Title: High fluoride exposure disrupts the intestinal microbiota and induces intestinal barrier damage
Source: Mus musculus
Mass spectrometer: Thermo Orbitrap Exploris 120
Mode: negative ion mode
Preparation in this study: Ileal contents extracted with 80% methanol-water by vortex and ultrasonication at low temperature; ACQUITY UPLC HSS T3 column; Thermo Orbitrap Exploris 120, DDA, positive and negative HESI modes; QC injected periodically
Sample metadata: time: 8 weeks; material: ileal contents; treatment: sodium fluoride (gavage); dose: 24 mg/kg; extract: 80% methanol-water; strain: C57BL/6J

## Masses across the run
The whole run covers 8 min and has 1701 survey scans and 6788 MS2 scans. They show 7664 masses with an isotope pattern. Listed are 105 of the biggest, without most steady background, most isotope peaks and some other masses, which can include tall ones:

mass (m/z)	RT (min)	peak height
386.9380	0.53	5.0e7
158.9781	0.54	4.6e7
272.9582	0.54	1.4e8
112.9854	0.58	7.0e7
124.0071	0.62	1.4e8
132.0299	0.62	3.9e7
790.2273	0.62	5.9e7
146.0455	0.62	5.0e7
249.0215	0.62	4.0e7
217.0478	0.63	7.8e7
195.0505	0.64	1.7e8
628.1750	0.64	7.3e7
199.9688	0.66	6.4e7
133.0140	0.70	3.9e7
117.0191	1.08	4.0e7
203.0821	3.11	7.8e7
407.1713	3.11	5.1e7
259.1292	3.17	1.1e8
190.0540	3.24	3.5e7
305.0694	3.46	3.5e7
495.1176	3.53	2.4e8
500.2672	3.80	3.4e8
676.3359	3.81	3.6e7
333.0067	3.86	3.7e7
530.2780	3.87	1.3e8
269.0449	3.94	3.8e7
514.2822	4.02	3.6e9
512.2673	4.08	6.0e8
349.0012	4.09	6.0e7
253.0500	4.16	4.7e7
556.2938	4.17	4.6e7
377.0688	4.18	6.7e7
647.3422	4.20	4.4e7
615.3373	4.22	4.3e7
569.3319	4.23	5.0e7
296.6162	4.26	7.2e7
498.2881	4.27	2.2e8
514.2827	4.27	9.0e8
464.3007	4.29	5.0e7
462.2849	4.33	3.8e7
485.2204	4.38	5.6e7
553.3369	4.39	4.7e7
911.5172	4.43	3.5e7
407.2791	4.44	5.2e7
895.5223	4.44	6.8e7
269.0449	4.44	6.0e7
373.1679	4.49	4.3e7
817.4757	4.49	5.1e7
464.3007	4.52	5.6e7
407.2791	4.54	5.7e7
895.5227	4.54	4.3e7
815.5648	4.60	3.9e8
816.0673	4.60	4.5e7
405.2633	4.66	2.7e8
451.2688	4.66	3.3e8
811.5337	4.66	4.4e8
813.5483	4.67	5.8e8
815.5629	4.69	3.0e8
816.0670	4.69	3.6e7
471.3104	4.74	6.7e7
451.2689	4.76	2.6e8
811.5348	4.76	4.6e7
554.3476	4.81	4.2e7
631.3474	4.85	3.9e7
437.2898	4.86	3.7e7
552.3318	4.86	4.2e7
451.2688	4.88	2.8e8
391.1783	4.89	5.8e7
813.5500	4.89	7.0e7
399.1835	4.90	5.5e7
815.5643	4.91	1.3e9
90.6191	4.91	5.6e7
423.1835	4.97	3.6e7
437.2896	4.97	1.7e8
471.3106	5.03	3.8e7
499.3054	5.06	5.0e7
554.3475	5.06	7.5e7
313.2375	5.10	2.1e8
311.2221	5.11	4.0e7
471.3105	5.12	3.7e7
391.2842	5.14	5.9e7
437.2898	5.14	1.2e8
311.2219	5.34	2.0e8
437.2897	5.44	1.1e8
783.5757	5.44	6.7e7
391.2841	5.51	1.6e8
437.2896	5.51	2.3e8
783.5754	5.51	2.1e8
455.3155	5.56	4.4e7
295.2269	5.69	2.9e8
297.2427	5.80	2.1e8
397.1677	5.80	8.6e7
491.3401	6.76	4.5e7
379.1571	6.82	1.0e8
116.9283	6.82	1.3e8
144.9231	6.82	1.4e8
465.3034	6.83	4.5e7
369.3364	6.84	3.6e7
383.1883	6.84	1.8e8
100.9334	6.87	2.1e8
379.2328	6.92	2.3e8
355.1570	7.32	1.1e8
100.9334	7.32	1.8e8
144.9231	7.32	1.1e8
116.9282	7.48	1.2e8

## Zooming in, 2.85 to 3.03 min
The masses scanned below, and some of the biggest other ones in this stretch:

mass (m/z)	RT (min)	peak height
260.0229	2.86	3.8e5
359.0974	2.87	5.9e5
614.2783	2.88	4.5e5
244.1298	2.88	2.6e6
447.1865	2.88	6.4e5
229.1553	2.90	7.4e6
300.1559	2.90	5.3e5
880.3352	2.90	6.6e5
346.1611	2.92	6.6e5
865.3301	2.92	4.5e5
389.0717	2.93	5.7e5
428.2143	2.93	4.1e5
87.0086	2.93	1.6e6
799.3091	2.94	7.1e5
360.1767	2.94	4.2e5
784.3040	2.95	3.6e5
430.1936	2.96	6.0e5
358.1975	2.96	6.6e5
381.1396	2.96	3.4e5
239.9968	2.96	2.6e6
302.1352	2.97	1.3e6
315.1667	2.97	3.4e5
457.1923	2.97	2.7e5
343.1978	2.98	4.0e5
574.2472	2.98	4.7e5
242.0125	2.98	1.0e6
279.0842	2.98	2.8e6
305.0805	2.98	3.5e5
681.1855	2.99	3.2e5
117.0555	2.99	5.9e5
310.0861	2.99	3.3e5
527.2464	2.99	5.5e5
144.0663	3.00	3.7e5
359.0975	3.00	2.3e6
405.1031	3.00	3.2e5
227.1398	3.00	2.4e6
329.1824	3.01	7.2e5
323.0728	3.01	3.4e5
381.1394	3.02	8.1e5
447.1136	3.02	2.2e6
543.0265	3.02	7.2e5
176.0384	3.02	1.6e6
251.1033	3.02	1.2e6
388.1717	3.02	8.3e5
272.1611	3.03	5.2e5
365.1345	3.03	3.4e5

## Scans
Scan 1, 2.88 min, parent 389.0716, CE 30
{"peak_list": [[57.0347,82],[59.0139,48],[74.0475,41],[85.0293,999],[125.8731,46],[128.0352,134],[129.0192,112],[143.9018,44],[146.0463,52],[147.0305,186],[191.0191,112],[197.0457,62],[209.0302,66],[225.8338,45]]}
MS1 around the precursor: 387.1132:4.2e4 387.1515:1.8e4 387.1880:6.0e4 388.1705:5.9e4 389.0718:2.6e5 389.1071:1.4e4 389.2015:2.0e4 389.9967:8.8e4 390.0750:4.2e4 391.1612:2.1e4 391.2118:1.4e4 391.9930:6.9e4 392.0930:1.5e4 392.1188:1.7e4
Likely formula C15H18O12 ([M-H]-, ion C15H17O12-). (p = 0.98). Likely class: Organooxygen compounds.
Chance of each structure for C15H18O12 [M-H]-: COc1cc(C(=O)OC(C(=O)O)C(O)C(O)C(O)C(=O)O)cc(OC)c1O (in silico) 21%; not listed 79%

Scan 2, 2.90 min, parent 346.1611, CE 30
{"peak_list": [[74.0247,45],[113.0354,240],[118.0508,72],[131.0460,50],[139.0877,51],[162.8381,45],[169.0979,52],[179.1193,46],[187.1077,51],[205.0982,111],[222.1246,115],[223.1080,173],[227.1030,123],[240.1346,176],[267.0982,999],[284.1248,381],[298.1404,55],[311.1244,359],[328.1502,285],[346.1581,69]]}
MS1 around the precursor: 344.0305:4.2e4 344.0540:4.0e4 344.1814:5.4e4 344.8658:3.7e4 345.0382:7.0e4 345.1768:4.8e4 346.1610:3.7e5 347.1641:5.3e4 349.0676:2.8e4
Ion formula C14H24N3O7-; adduct and structure open. (p = 1.00) Likely class: Polypeptides.

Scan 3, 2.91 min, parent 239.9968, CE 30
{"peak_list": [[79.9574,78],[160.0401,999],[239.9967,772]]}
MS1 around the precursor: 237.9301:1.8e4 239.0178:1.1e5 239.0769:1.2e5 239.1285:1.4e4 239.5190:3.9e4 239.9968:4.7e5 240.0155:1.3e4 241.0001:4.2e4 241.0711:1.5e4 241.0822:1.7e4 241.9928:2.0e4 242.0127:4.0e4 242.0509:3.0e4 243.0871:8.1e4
Likely formula C9H7NO5S ([M-H]-, ion C9H6NO5S-). (p = 0.90)

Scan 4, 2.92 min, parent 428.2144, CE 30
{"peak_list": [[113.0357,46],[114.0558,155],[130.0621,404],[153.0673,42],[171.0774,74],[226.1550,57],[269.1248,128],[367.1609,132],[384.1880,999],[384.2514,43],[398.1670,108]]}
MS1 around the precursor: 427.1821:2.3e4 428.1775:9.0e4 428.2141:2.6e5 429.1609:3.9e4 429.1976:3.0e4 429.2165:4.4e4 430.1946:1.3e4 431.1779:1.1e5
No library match. Tentative formulas, best first: C18H30N5O7- 0.64. Top candidate: [M-H]- of C18H31N5O7. Low-mass fragments fit 171.0774 C7H11N2O3-, 114.0558 C5H8NO2-.

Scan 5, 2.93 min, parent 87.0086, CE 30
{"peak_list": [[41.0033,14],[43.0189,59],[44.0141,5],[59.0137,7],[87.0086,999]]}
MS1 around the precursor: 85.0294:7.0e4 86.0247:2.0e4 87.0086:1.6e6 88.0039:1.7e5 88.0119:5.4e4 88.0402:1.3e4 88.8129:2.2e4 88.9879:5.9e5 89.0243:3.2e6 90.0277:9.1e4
Ion formula C3H3O3-; adduct and structure open. (p = 1.00)

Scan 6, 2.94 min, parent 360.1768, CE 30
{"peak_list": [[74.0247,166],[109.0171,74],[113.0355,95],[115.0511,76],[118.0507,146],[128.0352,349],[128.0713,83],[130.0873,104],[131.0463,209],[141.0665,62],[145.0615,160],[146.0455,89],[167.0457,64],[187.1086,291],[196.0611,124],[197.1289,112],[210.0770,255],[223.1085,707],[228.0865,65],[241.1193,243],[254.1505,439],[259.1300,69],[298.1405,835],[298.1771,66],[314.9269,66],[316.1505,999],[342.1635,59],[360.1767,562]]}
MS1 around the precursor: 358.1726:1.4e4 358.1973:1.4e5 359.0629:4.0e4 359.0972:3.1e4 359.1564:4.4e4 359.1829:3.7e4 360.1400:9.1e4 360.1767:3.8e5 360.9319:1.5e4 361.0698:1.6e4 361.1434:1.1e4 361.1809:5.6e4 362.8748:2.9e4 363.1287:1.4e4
Likely formula C15H27N3O7 ([M-H]-, ion C15H26N3O7-). (p = 0.99)

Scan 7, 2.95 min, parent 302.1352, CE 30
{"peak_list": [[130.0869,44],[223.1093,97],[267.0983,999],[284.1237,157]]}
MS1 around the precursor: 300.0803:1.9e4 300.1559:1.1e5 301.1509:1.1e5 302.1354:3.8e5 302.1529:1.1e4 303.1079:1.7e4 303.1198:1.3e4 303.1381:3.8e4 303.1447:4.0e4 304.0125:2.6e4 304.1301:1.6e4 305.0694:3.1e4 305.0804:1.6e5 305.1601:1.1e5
Likely formula C12H21N3O6 ([M-H]-, ion C12H20N3O6-). (p = 0.98). Likely class: Polypeptides.
Chance of each structure for C12H21N3O6 [M-H]-: Asp-Gly-Leu, CC(C)CC(NC(=O)CNC(=O)C(N)CC(=O)O)C(=O)O 18%; Asp-Gly-Ile, CCC(C)C(NC(=O)CNC(=O)C(N)CC(=O)O)C(=O)O 8%; not listed 74%

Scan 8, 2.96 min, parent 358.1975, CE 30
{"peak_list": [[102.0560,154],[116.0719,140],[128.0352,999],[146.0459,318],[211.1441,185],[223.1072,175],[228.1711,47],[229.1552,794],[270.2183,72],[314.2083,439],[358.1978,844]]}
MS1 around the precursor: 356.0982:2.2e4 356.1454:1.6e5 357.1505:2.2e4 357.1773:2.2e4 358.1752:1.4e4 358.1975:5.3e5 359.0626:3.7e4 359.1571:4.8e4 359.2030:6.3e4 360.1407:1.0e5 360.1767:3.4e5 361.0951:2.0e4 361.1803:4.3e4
Ion formula C16H28N3O6-; adduct and structure open. (p = 1.00)

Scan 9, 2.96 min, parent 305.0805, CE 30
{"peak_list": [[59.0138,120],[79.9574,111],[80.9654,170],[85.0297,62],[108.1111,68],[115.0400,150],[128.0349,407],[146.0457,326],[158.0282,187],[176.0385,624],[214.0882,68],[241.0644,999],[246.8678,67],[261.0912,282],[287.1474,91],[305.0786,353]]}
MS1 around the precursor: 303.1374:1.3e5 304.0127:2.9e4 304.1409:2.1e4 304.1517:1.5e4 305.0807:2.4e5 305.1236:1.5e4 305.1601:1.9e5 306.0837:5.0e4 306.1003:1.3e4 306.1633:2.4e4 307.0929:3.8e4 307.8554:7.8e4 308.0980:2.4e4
[M+HCOO]- of C10H16N2O4S; a weak lead is PyroGlu-Met, CSCCC(NC(=O)C1CCC(=O)N1)C(=O)O or something close to it. This ion alone may not settle the call. (p = 0.65)

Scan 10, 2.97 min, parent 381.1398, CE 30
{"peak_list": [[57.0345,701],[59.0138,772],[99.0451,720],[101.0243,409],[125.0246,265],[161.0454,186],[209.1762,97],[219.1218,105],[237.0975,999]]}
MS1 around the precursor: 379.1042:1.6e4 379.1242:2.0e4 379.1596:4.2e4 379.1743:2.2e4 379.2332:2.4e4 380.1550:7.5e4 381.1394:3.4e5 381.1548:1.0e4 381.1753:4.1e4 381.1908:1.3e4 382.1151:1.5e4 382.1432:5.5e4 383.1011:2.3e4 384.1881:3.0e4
Ion formula C15H25O11-; adduct and structure open. (p = 1.00) Likely class: Saccharolipids.

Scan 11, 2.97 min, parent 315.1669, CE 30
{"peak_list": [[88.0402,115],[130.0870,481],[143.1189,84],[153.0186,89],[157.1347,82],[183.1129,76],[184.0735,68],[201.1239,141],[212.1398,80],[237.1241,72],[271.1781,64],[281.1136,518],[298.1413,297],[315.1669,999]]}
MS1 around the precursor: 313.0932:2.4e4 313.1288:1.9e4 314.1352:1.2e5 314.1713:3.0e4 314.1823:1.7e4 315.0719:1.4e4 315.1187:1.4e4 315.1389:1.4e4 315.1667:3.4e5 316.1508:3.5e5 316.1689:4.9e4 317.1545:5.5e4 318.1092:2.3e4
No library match. No formula scored well. Precursor loses NH3 to 298.1413, CO2 to 271.1781. Low-mass fragments fit 157.1347 C8H17N2O-, 143.1189 C7H15N2O-, 130.0870 C6H12NO2-, 88.0402 C3H6NO2-.

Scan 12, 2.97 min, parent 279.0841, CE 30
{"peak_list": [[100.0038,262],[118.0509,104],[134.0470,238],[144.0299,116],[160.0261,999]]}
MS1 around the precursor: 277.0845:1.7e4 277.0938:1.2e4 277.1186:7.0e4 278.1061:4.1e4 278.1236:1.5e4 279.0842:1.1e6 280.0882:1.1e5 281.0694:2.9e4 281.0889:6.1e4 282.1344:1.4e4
Tentatively 3-hydroxy-2-(7H-purin-6-ylcarbamoylamino)butanoic acid, CC(O)C(NC(=O)Nc1ncnc2nc[nH]c12)C(=O)O (C10H12N6O4, [M-H]-). (p = 0.53). Likely class: Carboxylic acids and derivatives.
Chance of each structure for C10H12N6O4 [M-H]-: 3-hydroxy-2-(7H-purin-6-ylcarbamoylamino)butanoic acid, CC(O)C(NC(=O)Nc1ncnc2nc[nH]c12)C(=O)O 53%; CC(O)C(NC(=O)Nc1ncnc2[nH]ncc12)C(=O)O 5%; not listed 42%

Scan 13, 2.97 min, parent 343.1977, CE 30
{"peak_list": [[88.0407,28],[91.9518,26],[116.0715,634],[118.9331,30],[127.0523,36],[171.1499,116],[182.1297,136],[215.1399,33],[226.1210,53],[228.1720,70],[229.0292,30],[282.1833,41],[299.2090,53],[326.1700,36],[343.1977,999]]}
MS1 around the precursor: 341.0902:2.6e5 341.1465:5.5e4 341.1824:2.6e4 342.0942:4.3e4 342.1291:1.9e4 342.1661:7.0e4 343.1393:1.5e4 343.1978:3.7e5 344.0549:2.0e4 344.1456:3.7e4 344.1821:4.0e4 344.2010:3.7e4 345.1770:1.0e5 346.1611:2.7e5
Likely formula C15H28N4O5 ([M-H]-, ion C15H27N4O5-). (p = 0.87).
Chance of each structure for C15H28N4O5 [M-H]-: Gln-Val-Val, CC(C)C(NC(=O)C(NC(=O)C(N)CCC(N)=O)C(C)C)C(=O)O 13%; CC(N)C(=O)NCC(=O)NC(C(=O)NC(C(=O)O)C(C)C)C(C)C (in silico) 3%; not listed 84%

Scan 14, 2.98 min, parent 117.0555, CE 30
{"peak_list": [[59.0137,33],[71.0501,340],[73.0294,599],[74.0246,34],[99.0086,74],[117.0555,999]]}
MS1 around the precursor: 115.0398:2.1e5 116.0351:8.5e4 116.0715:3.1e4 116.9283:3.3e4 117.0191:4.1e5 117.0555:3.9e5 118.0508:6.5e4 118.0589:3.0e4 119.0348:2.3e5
Ion formula C5H9O3-; adduct and structure open. (p = 1.00)

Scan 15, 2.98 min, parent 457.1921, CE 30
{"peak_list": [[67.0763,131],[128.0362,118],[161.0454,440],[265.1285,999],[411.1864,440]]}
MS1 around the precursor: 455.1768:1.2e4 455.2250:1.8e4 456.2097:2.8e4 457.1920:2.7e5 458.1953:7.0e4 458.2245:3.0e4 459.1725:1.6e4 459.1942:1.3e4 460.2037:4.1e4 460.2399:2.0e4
Comes out with scan 13, and the two masses fit one molecule, C15H28N4O5, as [M-H]- there and [M+CF3COO]- here. Without that clue: Ion formula probably C18H33O13-. (p = 0.82)

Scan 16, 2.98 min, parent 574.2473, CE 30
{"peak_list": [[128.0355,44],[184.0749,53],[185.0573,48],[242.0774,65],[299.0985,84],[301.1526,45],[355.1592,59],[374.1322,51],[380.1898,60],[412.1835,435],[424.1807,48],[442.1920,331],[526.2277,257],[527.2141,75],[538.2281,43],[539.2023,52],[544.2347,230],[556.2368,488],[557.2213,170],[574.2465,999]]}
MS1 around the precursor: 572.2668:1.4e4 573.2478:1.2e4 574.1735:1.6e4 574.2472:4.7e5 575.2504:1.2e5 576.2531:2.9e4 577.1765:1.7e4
Likely formula C22H37N7O11 ([M-H]-, ion C22H36N7O11-). (p = 0.88)

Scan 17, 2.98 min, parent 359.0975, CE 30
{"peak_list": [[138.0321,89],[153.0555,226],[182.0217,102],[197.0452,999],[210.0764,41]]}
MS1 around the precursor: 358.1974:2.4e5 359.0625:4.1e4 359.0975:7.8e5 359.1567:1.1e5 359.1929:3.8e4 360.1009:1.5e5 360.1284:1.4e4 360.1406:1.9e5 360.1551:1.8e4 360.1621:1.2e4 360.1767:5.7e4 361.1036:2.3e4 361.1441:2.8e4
Likely formula C15H20O10 ([M-H]-, ion C15H19O10-). (p = 0.99).
Chance of each structure for C15H20O10 [M-H]-: Glucosyringic acid, COc1cc(C(=O)O)cc(OC)c1OC1OC(CO)C(O)C(O)C1O 19%; not listed 81%

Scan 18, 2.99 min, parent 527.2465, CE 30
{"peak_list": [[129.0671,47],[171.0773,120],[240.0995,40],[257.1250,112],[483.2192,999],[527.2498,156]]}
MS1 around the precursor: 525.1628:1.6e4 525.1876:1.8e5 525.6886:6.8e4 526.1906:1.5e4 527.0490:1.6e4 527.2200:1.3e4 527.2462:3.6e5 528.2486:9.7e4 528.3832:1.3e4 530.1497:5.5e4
Likely formula C22H36N6O9 ([M-H]-, ion C22H35N6O9-). (p = 0.98) Likely class: Polypeptides.

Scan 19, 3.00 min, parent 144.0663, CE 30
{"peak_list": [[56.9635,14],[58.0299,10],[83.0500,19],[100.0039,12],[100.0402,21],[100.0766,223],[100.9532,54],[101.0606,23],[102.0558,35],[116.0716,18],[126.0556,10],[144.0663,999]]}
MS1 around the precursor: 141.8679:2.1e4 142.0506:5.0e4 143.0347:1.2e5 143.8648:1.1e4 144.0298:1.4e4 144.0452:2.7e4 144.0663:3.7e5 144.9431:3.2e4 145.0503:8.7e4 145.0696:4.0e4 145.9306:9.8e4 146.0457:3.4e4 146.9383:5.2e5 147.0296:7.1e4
Likely formula C6H11NO3 ([M-H]-, ion C6H10NO3-). (p = 0.96)

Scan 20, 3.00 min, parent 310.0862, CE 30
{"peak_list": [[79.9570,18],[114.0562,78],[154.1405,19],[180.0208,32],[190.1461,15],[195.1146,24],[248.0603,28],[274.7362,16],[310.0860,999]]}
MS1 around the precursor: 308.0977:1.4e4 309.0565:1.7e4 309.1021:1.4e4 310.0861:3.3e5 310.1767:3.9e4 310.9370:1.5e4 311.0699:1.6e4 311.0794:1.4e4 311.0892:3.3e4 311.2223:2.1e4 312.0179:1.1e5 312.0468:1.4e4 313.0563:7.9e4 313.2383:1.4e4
Tentatively NC(Cc1c[nH]c2ccccc12)C(=O)NCCS(=O)(=O)O (C13H17N3O4S, [M-H]-). (p = 0.51). Likely class: Carboxylic acids and derivatives. A better scan would help confirm this.
Chance of each structure for C13H17N3O4S [M-H]-: NC(Cc1c[nH]c2ccccc12)C(=O)NCCS(=O)(=O)O 51%; not listed 49%

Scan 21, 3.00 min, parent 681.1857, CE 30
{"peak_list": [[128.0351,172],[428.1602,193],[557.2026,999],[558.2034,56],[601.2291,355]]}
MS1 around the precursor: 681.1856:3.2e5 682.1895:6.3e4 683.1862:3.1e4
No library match. No formula scored well. Precursor loses SO3 to 601.2291. Low-mass fragments fit 128.0351 C5H6NO3-.

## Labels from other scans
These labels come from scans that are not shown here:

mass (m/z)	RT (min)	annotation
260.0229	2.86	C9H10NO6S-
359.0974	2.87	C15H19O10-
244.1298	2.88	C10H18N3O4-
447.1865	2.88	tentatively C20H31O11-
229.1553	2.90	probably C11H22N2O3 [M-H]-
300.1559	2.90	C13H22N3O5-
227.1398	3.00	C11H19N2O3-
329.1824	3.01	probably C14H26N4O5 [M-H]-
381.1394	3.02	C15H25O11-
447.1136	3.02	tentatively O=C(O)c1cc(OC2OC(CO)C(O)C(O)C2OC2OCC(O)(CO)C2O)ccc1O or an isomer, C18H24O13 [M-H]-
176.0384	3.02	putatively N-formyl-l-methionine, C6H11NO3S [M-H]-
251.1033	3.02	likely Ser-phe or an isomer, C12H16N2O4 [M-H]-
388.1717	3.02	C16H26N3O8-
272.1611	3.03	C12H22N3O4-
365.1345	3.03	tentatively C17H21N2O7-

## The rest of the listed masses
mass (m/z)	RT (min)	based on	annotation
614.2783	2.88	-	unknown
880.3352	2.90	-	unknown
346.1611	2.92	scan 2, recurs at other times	C14H24N3O7- (perhaps background, or a peak's tail)
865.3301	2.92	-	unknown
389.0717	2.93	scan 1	probably C15H18O12 [M-H]-
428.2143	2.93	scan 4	unknown
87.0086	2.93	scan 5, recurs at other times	C3H3O3- (perhaps background, or a peak's tail)
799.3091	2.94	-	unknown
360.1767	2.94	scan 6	probably C15H27N3O7 [M-H]-
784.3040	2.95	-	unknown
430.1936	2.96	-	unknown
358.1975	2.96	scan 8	C16H28N3O6-
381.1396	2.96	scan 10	C15H25O11-
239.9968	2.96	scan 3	probably C9H7NO5S [M-H]-
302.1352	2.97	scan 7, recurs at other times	probably C12H21N3O6 [M-H]- (perhaps background, or a peak's tail)
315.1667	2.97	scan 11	unknown
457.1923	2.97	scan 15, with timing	tentatively C18H33O13-, though it may just be [M+CF3COO]- of the molecule that gives 343.1978 (C15H28N4O5)
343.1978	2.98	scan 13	probably C15H28N4O5 [M-H]-
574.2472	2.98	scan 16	probably C22H37N7O11 [M-H]-
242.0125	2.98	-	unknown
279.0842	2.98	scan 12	tentatively 3-hydroxy-2-(7H-purin-6-ylcarbamoylamino)butanoic acid, C10H12N6O4 [M-H]-
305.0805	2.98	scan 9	tentatively PyroGlu-Met or an isomer, C10H16N2O4S [M+HCOO]-
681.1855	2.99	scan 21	unknown
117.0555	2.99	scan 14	C5H9O3-
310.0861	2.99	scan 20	tentatively NC(Cc1c[nH]c2ccccc12)C(=O)NCCS(=O)(=O)O, C13H17N3O4S [M-H]-
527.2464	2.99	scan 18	probably C22H36N6O9 [M-H]-
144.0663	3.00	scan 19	probably C6H11NO3 [M-H]-
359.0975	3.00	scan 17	probably C15H20O10 [M-H]-
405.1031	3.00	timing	probably [M+HCOO]- of the molecule that gives 359.0975 (C15H20O10)
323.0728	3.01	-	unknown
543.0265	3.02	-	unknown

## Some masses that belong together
- At 3.00 min, 2 masses probably come from one molecule, C15H20O10: 359.0975 [M-H]- and 405.1031 [M+HCOO]-.